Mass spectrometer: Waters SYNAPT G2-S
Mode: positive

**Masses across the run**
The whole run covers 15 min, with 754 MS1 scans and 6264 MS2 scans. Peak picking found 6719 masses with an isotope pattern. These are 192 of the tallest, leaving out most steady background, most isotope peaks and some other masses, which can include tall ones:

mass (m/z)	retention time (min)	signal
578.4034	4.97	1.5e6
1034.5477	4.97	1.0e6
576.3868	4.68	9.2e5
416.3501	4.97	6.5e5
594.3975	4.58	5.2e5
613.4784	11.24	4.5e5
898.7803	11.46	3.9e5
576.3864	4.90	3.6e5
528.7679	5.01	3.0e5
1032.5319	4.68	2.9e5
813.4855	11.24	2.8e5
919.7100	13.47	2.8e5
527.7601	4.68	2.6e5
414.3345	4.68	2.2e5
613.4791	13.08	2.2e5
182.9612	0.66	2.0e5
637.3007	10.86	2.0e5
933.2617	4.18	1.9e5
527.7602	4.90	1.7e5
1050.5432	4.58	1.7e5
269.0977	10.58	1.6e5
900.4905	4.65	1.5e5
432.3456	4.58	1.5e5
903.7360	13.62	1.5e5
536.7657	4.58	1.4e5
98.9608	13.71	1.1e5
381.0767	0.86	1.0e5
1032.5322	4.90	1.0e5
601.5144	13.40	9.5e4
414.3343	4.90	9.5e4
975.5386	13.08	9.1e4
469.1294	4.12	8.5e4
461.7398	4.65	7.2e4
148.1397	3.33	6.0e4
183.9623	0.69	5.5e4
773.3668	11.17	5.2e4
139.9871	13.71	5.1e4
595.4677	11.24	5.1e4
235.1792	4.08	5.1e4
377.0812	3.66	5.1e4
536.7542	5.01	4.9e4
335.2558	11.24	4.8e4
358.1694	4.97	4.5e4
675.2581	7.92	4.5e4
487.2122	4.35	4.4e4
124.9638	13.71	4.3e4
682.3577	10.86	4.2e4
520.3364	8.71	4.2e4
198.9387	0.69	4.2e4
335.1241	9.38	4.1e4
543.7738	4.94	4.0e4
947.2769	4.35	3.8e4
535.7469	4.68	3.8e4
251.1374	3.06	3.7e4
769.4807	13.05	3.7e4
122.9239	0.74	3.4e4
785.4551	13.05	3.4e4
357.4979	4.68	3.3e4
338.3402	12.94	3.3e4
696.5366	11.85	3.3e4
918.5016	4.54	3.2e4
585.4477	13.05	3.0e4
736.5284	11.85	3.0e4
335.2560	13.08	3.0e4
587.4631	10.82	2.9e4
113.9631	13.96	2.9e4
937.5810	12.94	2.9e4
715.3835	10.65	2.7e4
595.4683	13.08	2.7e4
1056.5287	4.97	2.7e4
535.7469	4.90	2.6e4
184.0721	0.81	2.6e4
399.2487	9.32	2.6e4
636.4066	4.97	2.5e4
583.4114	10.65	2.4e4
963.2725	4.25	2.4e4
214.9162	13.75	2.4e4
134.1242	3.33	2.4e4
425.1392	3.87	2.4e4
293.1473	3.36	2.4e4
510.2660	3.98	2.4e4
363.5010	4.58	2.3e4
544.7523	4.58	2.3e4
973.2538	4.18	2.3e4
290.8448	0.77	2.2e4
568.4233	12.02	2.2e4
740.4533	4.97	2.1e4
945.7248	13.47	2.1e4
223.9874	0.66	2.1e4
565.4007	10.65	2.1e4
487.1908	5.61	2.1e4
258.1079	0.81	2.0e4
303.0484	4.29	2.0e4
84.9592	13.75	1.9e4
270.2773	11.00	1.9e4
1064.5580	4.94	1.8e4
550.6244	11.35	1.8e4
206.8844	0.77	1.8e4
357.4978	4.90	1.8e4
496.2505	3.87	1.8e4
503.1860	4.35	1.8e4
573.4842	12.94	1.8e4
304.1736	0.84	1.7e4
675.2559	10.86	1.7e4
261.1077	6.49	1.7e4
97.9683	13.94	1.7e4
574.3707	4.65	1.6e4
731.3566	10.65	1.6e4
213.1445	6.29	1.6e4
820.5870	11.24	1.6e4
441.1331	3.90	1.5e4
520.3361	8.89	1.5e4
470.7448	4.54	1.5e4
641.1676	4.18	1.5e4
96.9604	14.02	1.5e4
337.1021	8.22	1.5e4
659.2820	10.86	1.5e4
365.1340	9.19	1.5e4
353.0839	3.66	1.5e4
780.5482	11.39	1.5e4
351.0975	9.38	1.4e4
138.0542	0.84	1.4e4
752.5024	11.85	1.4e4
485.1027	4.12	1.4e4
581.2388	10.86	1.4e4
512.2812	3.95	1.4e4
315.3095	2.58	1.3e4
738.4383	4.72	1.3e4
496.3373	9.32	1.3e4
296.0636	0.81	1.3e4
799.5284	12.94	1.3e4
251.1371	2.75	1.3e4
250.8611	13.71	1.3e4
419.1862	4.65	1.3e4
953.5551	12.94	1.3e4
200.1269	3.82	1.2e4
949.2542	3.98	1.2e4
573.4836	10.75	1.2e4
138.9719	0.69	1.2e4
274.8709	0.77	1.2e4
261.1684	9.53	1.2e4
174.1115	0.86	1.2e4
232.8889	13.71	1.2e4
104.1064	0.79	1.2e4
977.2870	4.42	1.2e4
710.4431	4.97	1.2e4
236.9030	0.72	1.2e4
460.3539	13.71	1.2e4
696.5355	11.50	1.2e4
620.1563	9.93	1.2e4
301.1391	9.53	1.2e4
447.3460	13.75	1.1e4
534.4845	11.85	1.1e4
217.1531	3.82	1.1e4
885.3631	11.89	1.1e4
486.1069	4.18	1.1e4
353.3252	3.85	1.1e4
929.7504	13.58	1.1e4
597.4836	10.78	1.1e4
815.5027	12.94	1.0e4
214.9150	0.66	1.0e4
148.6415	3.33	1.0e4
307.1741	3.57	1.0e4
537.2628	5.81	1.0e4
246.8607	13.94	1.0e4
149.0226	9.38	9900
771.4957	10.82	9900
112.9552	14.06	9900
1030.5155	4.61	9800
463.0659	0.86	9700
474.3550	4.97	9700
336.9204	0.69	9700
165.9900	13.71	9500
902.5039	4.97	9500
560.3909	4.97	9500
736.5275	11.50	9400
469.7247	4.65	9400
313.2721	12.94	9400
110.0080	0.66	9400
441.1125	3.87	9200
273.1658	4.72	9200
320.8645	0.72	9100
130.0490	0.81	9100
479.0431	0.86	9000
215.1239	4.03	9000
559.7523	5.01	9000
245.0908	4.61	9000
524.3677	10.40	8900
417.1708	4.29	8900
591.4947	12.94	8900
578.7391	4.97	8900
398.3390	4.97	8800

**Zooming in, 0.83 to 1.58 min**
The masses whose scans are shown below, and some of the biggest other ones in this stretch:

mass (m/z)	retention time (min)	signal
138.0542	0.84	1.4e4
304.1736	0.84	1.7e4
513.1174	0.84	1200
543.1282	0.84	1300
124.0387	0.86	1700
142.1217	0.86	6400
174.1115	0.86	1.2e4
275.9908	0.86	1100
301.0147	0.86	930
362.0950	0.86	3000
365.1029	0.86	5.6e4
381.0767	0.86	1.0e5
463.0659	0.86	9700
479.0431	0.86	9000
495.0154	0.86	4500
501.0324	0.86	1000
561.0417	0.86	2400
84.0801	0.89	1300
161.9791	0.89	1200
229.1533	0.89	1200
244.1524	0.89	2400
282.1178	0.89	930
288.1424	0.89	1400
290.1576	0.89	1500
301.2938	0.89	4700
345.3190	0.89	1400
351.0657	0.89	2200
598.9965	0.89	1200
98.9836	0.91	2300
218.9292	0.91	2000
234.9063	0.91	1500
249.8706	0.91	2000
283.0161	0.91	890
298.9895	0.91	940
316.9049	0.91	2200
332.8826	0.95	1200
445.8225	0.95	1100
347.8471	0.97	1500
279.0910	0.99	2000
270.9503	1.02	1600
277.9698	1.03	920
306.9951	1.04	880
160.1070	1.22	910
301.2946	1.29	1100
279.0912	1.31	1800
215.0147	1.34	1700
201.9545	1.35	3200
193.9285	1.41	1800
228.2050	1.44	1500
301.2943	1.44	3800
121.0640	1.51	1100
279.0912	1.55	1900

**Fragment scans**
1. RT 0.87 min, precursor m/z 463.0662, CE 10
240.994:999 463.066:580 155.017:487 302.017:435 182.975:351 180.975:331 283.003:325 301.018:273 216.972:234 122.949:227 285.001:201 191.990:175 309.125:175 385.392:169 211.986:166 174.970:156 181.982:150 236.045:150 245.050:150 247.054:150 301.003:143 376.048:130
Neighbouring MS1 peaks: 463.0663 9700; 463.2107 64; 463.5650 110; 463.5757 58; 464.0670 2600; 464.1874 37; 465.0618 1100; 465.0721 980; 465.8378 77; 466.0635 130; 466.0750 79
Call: Losses from the precursor: C6H10O5 to 301.018, C6H12O6 to 283.003.

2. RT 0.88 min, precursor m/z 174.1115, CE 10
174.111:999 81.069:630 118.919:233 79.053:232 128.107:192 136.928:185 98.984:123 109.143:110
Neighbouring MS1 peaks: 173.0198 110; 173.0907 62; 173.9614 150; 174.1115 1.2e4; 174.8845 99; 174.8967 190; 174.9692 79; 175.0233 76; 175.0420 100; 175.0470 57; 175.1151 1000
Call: Ion formula C8H16NO3+; adduct and structure open. (p = 0.96).
Fragment ions:
79.053 C6H7+
81.069 C6H9+
128.107 C7H14NO+
174.111 C8H16NO3+ precursor

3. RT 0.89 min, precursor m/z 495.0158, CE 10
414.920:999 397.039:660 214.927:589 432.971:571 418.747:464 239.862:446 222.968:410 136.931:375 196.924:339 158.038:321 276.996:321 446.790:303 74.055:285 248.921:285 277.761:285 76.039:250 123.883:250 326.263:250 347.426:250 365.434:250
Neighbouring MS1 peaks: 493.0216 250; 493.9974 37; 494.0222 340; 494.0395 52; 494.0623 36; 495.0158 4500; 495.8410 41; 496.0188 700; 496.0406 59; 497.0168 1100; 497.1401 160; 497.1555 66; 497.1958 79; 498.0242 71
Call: Losses from the precursor: H3PO4 to 397.039.

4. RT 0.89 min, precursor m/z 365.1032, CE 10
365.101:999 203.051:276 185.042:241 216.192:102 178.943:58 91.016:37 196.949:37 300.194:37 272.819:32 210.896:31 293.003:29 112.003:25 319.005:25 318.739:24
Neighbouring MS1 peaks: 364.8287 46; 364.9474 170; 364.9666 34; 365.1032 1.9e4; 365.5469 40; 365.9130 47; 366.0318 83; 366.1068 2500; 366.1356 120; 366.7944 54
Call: Tentative composition C12H22NaO11+. (p = 0.89).
Fragment ions:
185.042 C6H10NaO5+
203.051 C6H12NaO6+
365.101 C12H22NaO11+ precursor

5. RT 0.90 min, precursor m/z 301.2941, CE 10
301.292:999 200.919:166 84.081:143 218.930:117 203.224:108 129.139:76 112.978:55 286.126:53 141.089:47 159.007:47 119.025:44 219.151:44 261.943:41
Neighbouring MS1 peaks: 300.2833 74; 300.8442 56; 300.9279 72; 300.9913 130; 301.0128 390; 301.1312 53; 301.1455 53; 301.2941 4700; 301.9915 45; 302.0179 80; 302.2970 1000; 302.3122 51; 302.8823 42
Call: Unassigned.

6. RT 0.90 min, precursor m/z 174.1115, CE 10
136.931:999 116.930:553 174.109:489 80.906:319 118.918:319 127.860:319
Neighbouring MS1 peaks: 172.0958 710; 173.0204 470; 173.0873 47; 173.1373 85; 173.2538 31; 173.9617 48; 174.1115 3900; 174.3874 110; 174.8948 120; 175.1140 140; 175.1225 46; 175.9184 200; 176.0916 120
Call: Ion formula C8H16NO3+; adduct and structure open. This scan alone may not settle the call. Some main peaks are unassigned, so the spectrum may be mixed.

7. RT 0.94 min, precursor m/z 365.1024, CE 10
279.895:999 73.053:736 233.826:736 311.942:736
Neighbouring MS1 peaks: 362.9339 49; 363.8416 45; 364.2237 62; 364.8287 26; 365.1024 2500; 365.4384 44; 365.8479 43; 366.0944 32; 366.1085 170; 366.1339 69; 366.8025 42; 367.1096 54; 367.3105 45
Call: Tentative composition C12H22NaO11+. This scan alone may not settle the call. Some main peaks are unassigned, so the spectrum may be mixed.

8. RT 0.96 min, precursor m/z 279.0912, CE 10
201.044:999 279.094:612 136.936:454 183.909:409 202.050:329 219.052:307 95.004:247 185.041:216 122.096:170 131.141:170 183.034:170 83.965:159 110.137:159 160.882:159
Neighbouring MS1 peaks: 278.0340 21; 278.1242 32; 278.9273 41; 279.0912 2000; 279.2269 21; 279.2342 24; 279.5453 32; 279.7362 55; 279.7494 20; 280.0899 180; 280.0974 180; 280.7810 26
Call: Ion formula C18H16OP+; adduct and structure open. Some main peaks are unassigned, so the spectrum may be mixed.

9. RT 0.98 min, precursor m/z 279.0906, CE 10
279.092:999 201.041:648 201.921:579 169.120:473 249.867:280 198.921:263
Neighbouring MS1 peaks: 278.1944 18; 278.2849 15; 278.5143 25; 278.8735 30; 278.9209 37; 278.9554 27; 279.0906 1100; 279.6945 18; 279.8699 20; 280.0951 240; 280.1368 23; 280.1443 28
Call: Tentative composition C18H16OP+. Some main peaks are unassigned, so the spectrum may be mixed.

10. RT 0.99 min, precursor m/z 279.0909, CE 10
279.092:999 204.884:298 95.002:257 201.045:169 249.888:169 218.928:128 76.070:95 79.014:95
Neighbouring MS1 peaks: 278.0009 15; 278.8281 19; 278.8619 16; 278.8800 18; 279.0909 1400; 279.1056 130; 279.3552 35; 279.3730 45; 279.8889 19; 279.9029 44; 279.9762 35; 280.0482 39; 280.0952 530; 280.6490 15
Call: Tentative composition C18H16OP+.

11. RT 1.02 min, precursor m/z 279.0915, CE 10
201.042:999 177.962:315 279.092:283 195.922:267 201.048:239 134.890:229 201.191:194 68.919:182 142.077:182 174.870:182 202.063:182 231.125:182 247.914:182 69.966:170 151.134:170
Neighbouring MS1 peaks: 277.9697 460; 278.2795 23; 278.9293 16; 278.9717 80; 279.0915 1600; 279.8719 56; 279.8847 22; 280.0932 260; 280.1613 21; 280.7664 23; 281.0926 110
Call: Ion formula C18H16OP+; adduct and structure open. This scan alone may not settle the call. Some main peaks are unassigned, so the spectrum may be mixed.

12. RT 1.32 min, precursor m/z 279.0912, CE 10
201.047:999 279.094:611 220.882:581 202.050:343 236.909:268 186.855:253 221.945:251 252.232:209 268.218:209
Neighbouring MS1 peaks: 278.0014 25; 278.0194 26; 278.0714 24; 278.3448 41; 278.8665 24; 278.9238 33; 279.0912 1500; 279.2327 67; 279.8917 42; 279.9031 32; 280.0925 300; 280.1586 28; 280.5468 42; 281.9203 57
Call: Tentative composition C18H16OP+. Some main peaks are unassigned, so the spectrum may be mixed.

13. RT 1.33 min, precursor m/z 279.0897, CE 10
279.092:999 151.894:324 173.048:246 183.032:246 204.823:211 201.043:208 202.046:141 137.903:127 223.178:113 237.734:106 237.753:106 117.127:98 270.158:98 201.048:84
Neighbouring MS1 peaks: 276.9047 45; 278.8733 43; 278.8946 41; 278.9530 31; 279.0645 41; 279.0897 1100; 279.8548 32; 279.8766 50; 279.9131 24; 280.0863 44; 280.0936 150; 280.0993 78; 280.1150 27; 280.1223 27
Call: Ion formula C18H16OP+; adduct and structure open. This scan alone may not settle the call. Some main peaks are unassigned, so the spectrum may be mixed.

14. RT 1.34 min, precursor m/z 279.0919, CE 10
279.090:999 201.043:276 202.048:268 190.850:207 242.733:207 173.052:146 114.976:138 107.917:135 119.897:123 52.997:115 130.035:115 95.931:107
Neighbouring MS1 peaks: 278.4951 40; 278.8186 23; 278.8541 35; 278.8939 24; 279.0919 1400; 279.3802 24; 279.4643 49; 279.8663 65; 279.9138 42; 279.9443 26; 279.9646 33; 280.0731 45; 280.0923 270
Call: Ion formula C18H16OP+; adduct and structure open. Some main peaks are unassigned, so the spectrum may be mixed.

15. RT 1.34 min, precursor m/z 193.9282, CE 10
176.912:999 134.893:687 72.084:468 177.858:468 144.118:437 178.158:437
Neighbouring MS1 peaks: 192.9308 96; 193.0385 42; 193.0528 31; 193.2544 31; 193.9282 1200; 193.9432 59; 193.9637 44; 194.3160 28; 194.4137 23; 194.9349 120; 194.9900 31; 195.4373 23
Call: Likely inorganic or metal-containing ion. This scan alone may not settle the call. (p = 0.78)

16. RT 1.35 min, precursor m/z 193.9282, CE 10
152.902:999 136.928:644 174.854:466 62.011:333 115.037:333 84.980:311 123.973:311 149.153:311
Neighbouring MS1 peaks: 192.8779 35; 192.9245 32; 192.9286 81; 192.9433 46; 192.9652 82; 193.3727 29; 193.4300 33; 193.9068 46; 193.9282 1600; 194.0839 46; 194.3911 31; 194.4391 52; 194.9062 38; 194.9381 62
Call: Likely inorganic or metal-containing ion. This scan alone may not settle the call. (p = 0.77)

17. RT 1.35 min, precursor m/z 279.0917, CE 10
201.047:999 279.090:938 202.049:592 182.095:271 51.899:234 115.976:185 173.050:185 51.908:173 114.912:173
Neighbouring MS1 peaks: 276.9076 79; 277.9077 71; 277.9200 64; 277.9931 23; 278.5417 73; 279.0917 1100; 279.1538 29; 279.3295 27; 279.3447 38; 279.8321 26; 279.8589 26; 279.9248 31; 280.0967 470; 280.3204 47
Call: Tentatively Triphenylphosphine oxide, O=P(c1ccccc1)(c1ccccc1)c1ccccc1 (C18H15OP, [M+H]+).

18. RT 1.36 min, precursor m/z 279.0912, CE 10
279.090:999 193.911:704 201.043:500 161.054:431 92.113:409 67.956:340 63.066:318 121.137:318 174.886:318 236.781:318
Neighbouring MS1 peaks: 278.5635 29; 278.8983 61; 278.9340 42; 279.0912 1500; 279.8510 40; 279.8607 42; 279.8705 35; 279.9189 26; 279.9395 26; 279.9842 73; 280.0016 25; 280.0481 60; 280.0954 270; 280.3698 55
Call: Tentative composition C18H16OP+. Some main peaks are unassigned, so the spectrum may be mixed.

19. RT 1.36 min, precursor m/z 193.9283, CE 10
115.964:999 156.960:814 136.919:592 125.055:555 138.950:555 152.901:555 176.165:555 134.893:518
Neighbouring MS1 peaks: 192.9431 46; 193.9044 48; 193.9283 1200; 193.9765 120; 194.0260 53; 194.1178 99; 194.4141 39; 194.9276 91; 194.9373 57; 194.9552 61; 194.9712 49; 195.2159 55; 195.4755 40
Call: Likely inorganic or metal-containing ion. This scan alone may not settle the call. (p = 0.75)

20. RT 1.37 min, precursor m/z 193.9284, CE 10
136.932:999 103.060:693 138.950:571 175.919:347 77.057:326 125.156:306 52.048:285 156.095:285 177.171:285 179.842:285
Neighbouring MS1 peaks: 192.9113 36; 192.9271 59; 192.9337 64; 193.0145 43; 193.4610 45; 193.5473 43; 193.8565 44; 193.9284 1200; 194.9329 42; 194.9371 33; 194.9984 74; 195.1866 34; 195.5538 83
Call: Likely inorganic or metal-containing ion. This scan alone may not settle the call. (p = 0.78)

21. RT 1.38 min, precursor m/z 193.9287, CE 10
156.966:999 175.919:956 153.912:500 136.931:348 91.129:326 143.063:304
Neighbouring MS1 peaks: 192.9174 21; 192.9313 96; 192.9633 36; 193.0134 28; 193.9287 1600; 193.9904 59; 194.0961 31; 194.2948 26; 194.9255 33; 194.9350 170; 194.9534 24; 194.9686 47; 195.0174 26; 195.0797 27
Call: Likely inorganic or metal-containing ion. This scan alone may not settle the call. (p = 0.78)

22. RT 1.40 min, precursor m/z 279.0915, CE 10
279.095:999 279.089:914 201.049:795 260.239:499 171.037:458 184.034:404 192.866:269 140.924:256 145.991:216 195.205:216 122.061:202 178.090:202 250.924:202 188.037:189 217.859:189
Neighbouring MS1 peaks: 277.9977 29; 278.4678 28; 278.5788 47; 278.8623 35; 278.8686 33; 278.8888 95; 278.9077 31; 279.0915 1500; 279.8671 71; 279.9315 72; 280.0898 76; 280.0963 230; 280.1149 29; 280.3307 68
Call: Tentative composition C18H16OP+. This scan alone may not settle the call. Some main peaks are unassigned, so the spectrum may be mixed.

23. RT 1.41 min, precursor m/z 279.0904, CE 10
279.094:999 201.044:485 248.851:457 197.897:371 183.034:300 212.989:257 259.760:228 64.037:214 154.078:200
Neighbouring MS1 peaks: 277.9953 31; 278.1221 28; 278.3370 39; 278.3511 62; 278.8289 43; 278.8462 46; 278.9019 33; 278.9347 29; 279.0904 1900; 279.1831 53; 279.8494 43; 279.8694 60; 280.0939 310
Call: Ion formula C18H16OP+; adduct and structure open. This scan alone may not settle the call. Some main peaks are unassigned, so the spectrum may be mixed.

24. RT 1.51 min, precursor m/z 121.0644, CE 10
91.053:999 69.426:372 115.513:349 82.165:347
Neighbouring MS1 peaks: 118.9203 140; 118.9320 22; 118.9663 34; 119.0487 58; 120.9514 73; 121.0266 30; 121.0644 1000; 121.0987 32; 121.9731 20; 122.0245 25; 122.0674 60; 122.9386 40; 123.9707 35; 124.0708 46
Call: Ion formula C8H9O+; adduct and structure open. This scan alone may not settle the call. Some main peaks are unassigned, so the spectrum may be mixed.

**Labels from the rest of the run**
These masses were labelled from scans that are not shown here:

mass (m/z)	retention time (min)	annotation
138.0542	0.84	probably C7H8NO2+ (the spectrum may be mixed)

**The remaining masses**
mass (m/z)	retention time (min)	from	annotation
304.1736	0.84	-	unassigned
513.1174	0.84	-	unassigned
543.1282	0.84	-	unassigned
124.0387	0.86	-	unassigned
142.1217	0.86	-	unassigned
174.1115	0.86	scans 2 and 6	C8H16NO3+
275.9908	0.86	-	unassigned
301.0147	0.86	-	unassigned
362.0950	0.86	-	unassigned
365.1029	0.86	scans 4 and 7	tentatively C12H22NaO11+
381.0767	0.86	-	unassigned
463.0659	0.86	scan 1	unassigned
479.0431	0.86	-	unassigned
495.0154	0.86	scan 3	unassigned
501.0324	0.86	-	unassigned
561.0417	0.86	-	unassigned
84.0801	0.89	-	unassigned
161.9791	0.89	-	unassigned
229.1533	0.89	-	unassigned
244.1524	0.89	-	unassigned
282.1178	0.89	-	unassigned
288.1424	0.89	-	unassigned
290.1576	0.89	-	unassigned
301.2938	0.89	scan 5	unassigned
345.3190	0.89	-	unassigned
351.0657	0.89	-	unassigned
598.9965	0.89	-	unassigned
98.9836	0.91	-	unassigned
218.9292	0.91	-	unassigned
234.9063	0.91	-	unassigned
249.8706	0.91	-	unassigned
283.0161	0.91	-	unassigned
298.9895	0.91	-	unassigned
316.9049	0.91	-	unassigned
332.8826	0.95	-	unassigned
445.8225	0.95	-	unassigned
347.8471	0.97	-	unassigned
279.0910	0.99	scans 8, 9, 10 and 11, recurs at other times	probably C18H16OP+ (the spectrum may be mixed) (perhaps background, or a peak's tail)
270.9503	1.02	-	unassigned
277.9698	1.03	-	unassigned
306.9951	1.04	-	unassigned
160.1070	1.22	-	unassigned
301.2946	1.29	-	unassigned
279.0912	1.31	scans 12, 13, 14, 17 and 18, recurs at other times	tentatively Triphenylphosphine oxide, C18H15OP [M+H]+, usually a lab contaminant (perhaps background, or a peak's tail)
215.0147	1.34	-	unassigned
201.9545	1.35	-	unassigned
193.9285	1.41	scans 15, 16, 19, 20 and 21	probably an inorganic or metal-containing ion
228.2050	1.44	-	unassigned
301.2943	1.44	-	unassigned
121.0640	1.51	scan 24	probably C8H9O+ (the spectrum may be mixed)
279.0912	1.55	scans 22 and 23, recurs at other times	tentatively C18H16OP+ (the spectrum may be mixed) (perhaps background, or a peak's tail)